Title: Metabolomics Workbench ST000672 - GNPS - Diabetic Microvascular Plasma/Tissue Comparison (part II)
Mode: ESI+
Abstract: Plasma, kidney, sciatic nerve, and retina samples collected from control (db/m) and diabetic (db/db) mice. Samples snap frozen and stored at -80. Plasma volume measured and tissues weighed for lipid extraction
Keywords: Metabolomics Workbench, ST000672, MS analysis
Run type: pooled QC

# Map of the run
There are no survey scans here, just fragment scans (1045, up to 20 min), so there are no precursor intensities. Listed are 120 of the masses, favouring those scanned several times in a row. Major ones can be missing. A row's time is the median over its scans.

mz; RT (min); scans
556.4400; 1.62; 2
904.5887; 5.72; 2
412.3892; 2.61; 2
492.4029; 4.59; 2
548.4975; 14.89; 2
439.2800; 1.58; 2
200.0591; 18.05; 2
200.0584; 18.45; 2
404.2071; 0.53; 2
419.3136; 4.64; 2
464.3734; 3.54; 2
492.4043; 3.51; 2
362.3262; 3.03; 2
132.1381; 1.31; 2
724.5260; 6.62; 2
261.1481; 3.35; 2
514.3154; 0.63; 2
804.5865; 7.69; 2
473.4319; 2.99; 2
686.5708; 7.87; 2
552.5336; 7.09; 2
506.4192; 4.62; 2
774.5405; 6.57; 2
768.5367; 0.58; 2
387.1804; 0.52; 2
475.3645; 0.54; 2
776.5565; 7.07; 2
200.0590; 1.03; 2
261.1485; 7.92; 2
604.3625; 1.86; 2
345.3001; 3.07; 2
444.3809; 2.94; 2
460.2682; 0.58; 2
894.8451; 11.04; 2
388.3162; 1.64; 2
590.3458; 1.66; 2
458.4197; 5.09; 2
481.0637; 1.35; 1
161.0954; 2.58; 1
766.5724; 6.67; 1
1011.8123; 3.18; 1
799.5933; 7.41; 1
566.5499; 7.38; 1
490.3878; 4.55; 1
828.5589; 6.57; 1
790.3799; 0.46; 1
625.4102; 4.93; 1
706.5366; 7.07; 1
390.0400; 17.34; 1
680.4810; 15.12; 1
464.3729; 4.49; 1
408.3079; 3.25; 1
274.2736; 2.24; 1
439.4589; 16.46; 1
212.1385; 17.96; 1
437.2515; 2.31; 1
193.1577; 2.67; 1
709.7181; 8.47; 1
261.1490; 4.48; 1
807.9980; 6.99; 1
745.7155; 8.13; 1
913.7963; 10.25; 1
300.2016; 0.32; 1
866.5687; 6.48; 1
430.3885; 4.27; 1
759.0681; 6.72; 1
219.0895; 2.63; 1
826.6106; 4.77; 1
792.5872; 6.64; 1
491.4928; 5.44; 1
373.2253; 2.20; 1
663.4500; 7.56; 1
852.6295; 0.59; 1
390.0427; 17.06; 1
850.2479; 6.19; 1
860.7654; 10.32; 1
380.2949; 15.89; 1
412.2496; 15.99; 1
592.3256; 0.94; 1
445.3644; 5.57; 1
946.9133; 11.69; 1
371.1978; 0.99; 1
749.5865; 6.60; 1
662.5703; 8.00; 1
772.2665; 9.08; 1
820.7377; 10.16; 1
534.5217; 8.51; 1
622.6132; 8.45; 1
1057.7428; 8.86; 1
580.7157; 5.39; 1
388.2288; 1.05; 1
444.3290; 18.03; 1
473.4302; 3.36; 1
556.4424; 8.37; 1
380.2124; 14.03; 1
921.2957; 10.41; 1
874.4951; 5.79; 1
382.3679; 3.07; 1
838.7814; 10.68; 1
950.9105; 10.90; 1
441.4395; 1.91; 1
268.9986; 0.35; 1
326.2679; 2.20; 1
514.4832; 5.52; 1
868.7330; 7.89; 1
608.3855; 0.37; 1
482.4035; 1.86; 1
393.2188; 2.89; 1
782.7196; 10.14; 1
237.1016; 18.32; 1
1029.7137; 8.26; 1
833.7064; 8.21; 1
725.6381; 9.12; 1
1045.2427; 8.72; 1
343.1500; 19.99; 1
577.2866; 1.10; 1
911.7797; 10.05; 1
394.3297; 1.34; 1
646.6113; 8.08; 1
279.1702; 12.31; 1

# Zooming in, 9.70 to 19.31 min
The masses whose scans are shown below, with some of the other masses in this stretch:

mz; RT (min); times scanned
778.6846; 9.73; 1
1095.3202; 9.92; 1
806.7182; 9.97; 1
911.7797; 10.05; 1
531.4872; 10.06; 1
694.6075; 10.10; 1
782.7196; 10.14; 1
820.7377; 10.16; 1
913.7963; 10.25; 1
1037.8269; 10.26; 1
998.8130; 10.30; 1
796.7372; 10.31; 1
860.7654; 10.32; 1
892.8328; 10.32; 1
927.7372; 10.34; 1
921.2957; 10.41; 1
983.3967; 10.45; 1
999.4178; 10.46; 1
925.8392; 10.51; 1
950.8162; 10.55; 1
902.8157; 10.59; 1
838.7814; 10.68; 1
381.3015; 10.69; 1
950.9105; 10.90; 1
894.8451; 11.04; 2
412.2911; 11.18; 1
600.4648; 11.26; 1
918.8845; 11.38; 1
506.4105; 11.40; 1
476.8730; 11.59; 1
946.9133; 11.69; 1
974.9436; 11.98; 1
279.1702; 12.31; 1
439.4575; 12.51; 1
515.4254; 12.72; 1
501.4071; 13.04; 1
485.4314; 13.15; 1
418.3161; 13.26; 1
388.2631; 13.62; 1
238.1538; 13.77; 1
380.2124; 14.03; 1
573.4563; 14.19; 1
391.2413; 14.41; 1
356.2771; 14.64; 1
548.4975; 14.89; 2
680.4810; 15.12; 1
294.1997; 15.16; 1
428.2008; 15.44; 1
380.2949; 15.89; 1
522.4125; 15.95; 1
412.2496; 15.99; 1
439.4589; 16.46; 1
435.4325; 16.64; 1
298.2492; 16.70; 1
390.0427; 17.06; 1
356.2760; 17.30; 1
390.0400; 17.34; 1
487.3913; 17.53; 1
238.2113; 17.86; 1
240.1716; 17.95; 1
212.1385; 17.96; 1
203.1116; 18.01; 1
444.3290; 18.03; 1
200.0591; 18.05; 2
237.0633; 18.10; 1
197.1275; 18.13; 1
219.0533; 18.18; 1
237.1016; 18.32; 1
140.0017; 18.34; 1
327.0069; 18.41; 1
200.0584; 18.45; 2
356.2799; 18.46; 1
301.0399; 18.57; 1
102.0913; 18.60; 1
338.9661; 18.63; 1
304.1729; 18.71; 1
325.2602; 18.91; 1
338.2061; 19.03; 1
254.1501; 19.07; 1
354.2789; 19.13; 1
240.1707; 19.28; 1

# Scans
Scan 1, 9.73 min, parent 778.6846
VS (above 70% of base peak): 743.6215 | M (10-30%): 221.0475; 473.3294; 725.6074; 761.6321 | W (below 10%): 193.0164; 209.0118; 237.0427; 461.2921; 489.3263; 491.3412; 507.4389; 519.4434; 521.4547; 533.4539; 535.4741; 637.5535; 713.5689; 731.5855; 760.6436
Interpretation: Tentative composition C48H92NO6+. A better scan would help confirm this. Some main peaks are unassigned, so the spectrum may be mixed.

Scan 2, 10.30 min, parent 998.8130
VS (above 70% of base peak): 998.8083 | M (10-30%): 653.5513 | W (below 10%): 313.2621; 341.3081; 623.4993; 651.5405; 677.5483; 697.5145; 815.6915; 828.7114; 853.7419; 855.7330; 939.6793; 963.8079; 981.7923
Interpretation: Formula only (level 4): ion C65H108NO6+; adduct uncertain.
Fragment ions: 653.5513: C43H73O4+; 677.5483: C45H73O4+; 697.5145: C47H69O4+; 815.6915: C55H91O4+; 828.7114: C52H94NO6+; 853.7419: C59H97O3+; 981.7923: C65H105O6+ loss of NH3; 998.8083: C65H108NO6+ precursor

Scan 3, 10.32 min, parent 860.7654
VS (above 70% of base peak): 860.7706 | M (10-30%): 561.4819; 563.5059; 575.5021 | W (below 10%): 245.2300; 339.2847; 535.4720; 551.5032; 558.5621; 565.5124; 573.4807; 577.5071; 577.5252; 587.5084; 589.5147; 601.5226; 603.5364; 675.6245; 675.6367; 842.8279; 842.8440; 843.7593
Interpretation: Ion formula C54H102NO6+; adduct and structure open. Likely class: Glycerolipids.
Fragment ions: 535.4720: C34H63O4+; 551.5032: C35H67O4+; 558.5621: C38H72NO+; 563.5059: C36H67O4+; 575.5021: C37H67O4+; 577.5071: C36H67NO4+•; 601.5226: C39H69O4+; 603.5364: C39H71O4+; 675.6245: C44H83O4+; 860.7706: C54H102NO6+ precursor

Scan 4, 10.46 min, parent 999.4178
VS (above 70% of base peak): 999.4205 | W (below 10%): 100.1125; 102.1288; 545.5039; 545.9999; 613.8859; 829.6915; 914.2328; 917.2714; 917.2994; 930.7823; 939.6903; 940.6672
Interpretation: Fragments with one fitting formula: 102.1288 C6H16N+, 100.1125 C6H14N+.

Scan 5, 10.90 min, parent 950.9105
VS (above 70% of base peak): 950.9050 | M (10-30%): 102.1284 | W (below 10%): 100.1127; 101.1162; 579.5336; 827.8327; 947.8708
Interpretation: Tentative composition C60H120NO6+.
Fragment ions: 579.5336: C37H71O4+; 950.9050: C60H120NO6+ precursor

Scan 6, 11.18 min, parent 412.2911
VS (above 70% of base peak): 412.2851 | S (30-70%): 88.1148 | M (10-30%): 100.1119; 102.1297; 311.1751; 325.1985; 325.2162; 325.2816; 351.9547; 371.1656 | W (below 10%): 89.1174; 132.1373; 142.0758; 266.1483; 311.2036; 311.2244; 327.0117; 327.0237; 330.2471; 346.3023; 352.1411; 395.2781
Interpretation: Fragments with one fitting formula: 132.1373 C7H18NO+, 100.1119 C6H14N+.

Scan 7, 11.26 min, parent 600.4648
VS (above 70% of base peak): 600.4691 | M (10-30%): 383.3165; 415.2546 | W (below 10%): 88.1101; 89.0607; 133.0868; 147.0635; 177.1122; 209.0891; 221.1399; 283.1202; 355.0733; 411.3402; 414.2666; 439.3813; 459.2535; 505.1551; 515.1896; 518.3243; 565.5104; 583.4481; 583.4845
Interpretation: Likely Polidocanol, CCCCCCCCCCCCOCCOCCOCCOCCOCCOCCOCCOCCOCCO or a close isomer (C30H62O10, [M+NH4]+).
Ranked candidates for C30H62O10 [M+NH4]+: Polidocanol, CCCCCCCCCCCCOCCOCCOCCOCCOCCOCCOCCOCCOCCO 31%; CCCCCCCCCCC(C)OCCOCCOCCOCCOCCOCCOCCOCCOCCO (in silico) 4%; not listed 65%
Fragment ions: 89.0607: C4H9O2+; 133.0868: C6H13O3+; 177.1122: C8H17O4+; 221.1399: C10H21O5+; 415.2546: C18H39O10+; 439.3813: C27H51O4+; 600.4691: C30H66NO10+ precursor

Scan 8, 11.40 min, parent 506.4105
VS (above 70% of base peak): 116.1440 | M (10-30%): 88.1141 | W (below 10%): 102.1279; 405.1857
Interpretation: Fragments with one fitting formula: 116.1440 C7H18N+, 102.1279 C6H16N+. Ranked ion formulas (unconfirmed): C31H57NO2P+, score 0.11.

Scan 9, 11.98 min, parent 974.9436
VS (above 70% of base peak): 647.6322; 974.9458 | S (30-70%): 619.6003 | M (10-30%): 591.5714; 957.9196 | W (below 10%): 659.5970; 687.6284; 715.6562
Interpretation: Tentative composition C63H124NO5+.
Fragment ions: 591.5714: C39H75O3+; 619.6003: C41H79O3+; 647.6322: C43H83O3+; 957.9196: C63H121O5+ loss of NH3; 974.9458: C63H124NO5+ precursor

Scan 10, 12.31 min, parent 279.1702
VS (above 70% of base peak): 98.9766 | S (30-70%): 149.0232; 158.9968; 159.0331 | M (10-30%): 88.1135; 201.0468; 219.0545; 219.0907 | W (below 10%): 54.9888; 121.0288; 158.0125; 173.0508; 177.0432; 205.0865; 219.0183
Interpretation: Tentative composition C15H23N2O3+. The call may need more than this one scan. Some main peaks are unassigned, so the spectrum may be mixed.

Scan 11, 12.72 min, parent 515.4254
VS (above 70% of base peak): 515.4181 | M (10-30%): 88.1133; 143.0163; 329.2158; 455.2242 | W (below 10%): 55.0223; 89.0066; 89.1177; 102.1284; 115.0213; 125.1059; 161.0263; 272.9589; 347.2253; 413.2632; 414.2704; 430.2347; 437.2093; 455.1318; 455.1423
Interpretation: Fragments with one fitting formula: 102.1284 C6H16N+, 88.1133 C5H14N+.

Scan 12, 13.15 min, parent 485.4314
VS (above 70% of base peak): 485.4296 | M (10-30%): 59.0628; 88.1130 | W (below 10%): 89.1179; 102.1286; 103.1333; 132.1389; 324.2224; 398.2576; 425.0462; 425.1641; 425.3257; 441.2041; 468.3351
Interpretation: Fragments with one fitting formula: 132.1389 C7H18NO+, 102.1286 C6H16N+, 88.1130 C5H14N+.

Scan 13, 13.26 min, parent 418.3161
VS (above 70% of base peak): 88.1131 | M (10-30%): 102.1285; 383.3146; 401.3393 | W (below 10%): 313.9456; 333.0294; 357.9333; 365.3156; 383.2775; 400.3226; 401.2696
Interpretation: Fragments with one fitting formula: 102.1285 C6H16N+, 88.1131 C5H14N+. Ranked ion formulas (unconfirmed): C22H44NO6+, score 0.19.

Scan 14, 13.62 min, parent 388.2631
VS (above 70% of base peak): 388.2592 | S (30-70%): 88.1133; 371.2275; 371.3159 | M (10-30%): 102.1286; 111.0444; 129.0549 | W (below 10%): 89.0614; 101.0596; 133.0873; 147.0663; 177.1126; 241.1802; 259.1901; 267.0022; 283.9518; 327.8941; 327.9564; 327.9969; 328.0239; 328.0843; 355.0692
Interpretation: Fragments with one fitting formula: 102.1286 C6H16N+, 88.1133 C5H14N+.

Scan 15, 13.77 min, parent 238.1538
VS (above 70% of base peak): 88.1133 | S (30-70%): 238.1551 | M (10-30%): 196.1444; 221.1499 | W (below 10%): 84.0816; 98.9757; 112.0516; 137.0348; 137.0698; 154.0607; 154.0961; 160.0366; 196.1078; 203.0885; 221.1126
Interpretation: Mass differences fit C2H2O to 196.1444. Fragments with one fitting formula: 88.1133 C5H14N+, 84.0816 C5H10N+. Ranked ion formulas (unconfirmed): C12H20N3O2+, score 0.25.

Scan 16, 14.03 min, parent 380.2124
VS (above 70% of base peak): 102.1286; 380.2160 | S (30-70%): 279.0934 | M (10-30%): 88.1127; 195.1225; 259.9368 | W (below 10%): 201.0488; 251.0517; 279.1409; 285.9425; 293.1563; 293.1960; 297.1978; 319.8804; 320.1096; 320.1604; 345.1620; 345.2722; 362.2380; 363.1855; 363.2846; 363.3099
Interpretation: Fragments with one fitting formula: 102.1286 C6H16N+, 88.1127 C5H14N+.

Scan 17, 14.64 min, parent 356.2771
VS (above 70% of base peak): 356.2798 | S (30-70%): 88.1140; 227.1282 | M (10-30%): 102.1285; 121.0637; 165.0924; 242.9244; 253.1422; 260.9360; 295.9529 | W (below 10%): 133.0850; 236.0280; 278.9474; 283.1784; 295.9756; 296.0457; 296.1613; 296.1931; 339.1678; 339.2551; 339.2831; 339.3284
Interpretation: Ion formula C20H38NO4+; adduct and structure open.

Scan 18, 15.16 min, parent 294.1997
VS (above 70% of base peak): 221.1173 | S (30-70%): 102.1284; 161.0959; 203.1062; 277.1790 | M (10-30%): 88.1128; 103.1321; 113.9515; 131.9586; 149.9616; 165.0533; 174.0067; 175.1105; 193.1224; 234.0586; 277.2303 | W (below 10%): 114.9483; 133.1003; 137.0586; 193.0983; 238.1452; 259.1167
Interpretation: Fragments with one fitting formula: 102.1284 C6H16N+, 88.1128 C5H14N+.

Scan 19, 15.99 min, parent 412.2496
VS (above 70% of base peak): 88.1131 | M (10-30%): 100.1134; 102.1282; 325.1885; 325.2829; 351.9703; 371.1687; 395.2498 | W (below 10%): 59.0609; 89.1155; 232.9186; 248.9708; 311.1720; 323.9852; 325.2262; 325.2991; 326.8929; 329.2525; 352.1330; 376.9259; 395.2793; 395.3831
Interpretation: Fragments with one fitting formula: 102.1282 C6H16N+, 88.1131 C5H14N+, 59.0609 C2H7N2+.

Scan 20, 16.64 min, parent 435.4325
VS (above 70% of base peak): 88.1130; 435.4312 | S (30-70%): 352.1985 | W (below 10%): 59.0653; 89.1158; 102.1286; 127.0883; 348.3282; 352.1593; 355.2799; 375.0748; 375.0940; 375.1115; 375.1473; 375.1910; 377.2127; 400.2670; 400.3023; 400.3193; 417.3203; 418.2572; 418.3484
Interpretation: Fragments with one fitting formula: 102.1286 C6H16N+, 88.1130 C5H14N+.

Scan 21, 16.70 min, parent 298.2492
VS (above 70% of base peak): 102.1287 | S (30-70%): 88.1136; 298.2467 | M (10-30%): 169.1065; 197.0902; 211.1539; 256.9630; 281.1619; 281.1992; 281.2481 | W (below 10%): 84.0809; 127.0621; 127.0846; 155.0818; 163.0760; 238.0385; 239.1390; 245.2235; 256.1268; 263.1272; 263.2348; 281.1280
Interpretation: Fragments with one fitting formula: 102.1287 C6H16N+, 84.0809 C5H10N+.

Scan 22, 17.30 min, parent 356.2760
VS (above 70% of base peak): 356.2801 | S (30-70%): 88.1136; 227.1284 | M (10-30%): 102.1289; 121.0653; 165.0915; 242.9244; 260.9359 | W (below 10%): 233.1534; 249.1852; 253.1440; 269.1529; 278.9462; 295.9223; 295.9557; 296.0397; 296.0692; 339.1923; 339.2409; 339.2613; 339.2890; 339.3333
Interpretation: Tentative composition C20H38NO4+.
Fragment ions: 102.1289: C6H16N+; 121.0653: C8H9O+; 165.0915: C10H13O2+; 227.1284: C12H19O4+; 356.2801: C20H38NO4+ precursor

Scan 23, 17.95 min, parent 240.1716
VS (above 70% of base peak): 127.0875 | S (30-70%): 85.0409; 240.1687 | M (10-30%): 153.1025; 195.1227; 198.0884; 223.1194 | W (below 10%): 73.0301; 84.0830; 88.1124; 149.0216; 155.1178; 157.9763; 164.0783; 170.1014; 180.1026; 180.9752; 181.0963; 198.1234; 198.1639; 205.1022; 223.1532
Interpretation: Fragments with one fitting formula: 127.0875 C6H11N2O+, 88.1124 C5H14N+, 85.0409 C3H5N2O+.

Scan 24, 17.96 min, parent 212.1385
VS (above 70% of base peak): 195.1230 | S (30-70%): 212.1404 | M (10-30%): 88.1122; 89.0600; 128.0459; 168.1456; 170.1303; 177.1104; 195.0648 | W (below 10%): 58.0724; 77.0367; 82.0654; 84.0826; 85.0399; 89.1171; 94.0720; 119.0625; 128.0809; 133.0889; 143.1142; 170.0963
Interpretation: Fragments with one fitting formula: 89.0600 C4H9O2+, 88.1122 C5H14N+, 85.0399 C3H5N2O+.

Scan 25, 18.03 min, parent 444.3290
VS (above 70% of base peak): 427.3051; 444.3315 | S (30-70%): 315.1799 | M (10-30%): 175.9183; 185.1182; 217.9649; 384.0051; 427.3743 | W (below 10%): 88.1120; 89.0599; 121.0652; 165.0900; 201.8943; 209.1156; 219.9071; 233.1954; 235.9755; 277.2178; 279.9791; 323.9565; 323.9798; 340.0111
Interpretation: Likely formula C24H42O6 ([M+NH4]+, ion C24H46NO6+).
Ranked candidates for C24H42O6 [M+NH4]+: CC(C)(C)CC(C)(C)c1ccc(OCCOCCOCCOCCOCCO)cc1 50%; not listed 50%
Fragment ions: 121.0652: C8H9O+; 165.0900: C10H13O2+; 185.1182: C10H17O3+; 315.1799: C16H27O6+; 427.3051: C24H43O6+ loss of NH3; 444.3315: C24H46NO6+ precursor

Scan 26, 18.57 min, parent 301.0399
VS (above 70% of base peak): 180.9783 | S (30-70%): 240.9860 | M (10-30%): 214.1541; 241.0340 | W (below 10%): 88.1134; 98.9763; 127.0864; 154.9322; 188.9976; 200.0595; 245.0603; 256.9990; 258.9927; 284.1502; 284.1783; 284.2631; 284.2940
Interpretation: Reads as inorganic or metal-containing ion.

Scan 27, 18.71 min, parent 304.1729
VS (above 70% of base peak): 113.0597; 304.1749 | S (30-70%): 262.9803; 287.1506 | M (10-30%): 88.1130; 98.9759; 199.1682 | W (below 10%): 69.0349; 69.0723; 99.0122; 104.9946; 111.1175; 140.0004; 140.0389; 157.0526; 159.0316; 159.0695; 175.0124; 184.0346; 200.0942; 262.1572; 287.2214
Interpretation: Ion formula C14H26NO6+; adduct and structure open.
Fragment ions: 111.1175: C8H15+; 113.0597: C6H9O2+; 199.1682: C12H23O2+; 287.1506: C14H23O6+ loss of NH3; 304.1749: C14H26NO6+ precursor

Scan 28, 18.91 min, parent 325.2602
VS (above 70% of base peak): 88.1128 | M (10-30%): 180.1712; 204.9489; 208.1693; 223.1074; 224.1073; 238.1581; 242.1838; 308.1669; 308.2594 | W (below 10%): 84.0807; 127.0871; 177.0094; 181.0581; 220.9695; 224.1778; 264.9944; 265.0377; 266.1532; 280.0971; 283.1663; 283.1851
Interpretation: Fragments with one fitting formula: 88.1128 C5H14N+, 84.0807 C5H10N+.

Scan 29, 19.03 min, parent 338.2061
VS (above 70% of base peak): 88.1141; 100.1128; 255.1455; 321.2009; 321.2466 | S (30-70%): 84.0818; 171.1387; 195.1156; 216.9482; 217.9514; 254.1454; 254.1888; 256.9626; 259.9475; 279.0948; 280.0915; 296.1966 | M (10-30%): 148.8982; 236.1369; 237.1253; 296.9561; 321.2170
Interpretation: Mass differences fit C2H2O to 296.1966. Fragments with one fitting formula: 171.1387 C10H19O2+, 100.1128 C6H14N+, 84.0818 C5H10N+.

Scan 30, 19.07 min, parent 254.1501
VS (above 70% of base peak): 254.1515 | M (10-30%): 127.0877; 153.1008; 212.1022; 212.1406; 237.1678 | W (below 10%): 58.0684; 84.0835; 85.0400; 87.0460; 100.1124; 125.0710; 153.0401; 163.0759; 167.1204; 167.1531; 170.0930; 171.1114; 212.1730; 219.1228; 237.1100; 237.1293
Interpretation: Mass differences fit C2H2O to 212.1406. Fragments with one fitting formula: 127.0877 C6H11N2O+, 100.1124 C6H14N+, 85.0400 C3H5N2O+.

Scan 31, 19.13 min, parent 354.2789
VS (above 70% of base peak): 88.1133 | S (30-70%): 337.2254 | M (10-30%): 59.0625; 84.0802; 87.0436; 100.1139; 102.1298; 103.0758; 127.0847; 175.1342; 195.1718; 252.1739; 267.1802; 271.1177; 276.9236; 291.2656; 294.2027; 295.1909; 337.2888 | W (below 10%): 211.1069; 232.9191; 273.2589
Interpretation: Fragments with one fitting formula: 88.1133 C5H14N+, 87.0436 C4H7O2+, 84.0802 C5H10N+.

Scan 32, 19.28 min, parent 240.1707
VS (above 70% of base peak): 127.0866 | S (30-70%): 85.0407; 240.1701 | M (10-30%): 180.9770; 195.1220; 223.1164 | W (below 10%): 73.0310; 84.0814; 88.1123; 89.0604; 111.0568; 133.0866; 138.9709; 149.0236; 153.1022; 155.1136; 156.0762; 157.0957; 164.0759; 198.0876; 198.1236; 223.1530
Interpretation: Ranked ion formulas (unconfirmed): C12H22N3O2+, score 0.68. Under C12H22N3O2+: fragments: 198.1236 C9H16N3O2+, 153.1022 C8H13N2O+, 127.0866 C6H11N2O+, 88.1123 C5H14N+, 85.0407 C3H5N2O+, 84.0814 C5H10N+.

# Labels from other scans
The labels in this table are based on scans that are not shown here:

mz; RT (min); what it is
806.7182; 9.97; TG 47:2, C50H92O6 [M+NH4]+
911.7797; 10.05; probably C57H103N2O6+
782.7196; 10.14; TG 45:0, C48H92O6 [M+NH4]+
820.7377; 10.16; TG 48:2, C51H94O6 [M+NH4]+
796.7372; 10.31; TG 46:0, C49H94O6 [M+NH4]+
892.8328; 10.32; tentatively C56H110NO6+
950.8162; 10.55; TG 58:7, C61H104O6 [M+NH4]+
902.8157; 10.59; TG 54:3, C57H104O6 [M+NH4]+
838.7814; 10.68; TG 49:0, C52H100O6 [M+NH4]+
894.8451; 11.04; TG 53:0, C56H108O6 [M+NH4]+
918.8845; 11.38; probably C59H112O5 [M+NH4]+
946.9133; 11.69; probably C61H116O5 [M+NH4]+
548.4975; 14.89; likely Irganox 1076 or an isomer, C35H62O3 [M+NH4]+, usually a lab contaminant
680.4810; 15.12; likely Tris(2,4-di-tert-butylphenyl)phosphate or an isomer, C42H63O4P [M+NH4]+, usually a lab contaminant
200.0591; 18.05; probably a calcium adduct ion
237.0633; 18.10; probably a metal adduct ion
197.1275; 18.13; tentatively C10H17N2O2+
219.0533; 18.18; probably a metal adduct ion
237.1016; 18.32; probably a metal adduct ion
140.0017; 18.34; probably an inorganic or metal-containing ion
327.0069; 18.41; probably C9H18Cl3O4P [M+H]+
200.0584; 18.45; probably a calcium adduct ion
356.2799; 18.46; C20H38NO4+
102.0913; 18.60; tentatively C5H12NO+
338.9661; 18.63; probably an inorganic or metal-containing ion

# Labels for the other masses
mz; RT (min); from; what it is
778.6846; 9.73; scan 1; tentatively C48H92NO6+ (the spectrum may be mixed)
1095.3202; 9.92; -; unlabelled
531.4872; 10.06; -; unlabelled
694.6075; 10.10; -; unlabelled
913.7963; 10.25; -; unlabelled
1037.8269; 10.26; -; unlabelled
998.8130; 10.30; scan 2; C65H108NO6+
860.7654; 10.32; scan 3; C54H102NO6+
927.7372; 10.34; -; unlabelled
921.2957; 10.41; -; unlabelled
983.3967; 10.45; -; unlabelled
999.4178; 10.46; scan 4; unlabelled
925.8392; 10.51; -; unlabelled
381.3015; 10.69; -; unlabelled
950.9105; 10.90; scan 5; tentatively C60H120NO6+
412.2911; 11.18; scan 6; unlabelled
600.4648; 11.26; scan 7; likely Polidocanol or an isomer, C30H62O10 [M+NH4]+, usually a lab contaminant
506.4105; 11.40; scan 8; unlabelled
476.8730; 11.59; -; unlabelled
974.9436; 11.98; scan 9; tentatively C63H124NO5+
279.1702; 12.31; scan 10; tentatively C15H23N2O3+ (the spectrum may be mixed)
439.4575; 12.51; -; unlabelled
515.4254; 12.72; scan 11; unlabelled
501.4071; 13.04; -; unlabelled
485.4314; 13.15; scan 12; unlabelled
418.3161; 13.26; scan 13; unlabelled
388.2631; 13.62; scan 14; unlabelled
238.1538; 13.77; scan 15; unlabelled
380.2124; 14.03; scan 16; unlabelled
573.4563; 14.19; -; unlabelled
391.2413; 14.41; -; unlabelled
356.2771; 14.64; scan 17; probably C20H38NO4+
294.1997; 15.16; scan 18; unlabelled
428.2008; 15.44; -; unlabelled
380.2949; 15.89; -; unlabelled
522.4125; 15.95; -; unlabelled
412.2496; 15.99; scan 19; unlabelled
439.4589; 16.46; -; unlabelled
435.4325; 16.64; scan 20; unlabelled
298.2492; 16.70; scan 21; unlabelled
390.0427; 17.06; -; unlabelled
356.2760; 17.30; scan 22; tentatively C20H38NO4+
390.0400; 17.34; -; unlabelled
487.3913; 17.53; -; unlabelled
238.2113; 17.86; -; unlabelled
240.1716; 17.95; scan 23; unlabelled
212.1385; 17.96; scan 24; unlabelled
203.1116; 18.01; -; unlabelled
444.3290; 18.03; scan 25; probably C24H42O6 [M+NH4]+
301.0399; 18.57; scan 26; probably an inorganic or metal-containing ion
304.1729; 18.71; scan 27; C14H26NO6+
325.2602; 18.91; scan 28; unlabelled
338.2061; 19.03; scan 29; unlabelled
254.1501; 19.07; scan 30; unlabelled
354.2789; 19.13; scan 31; unlabelled
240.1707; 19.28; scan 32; unlabelled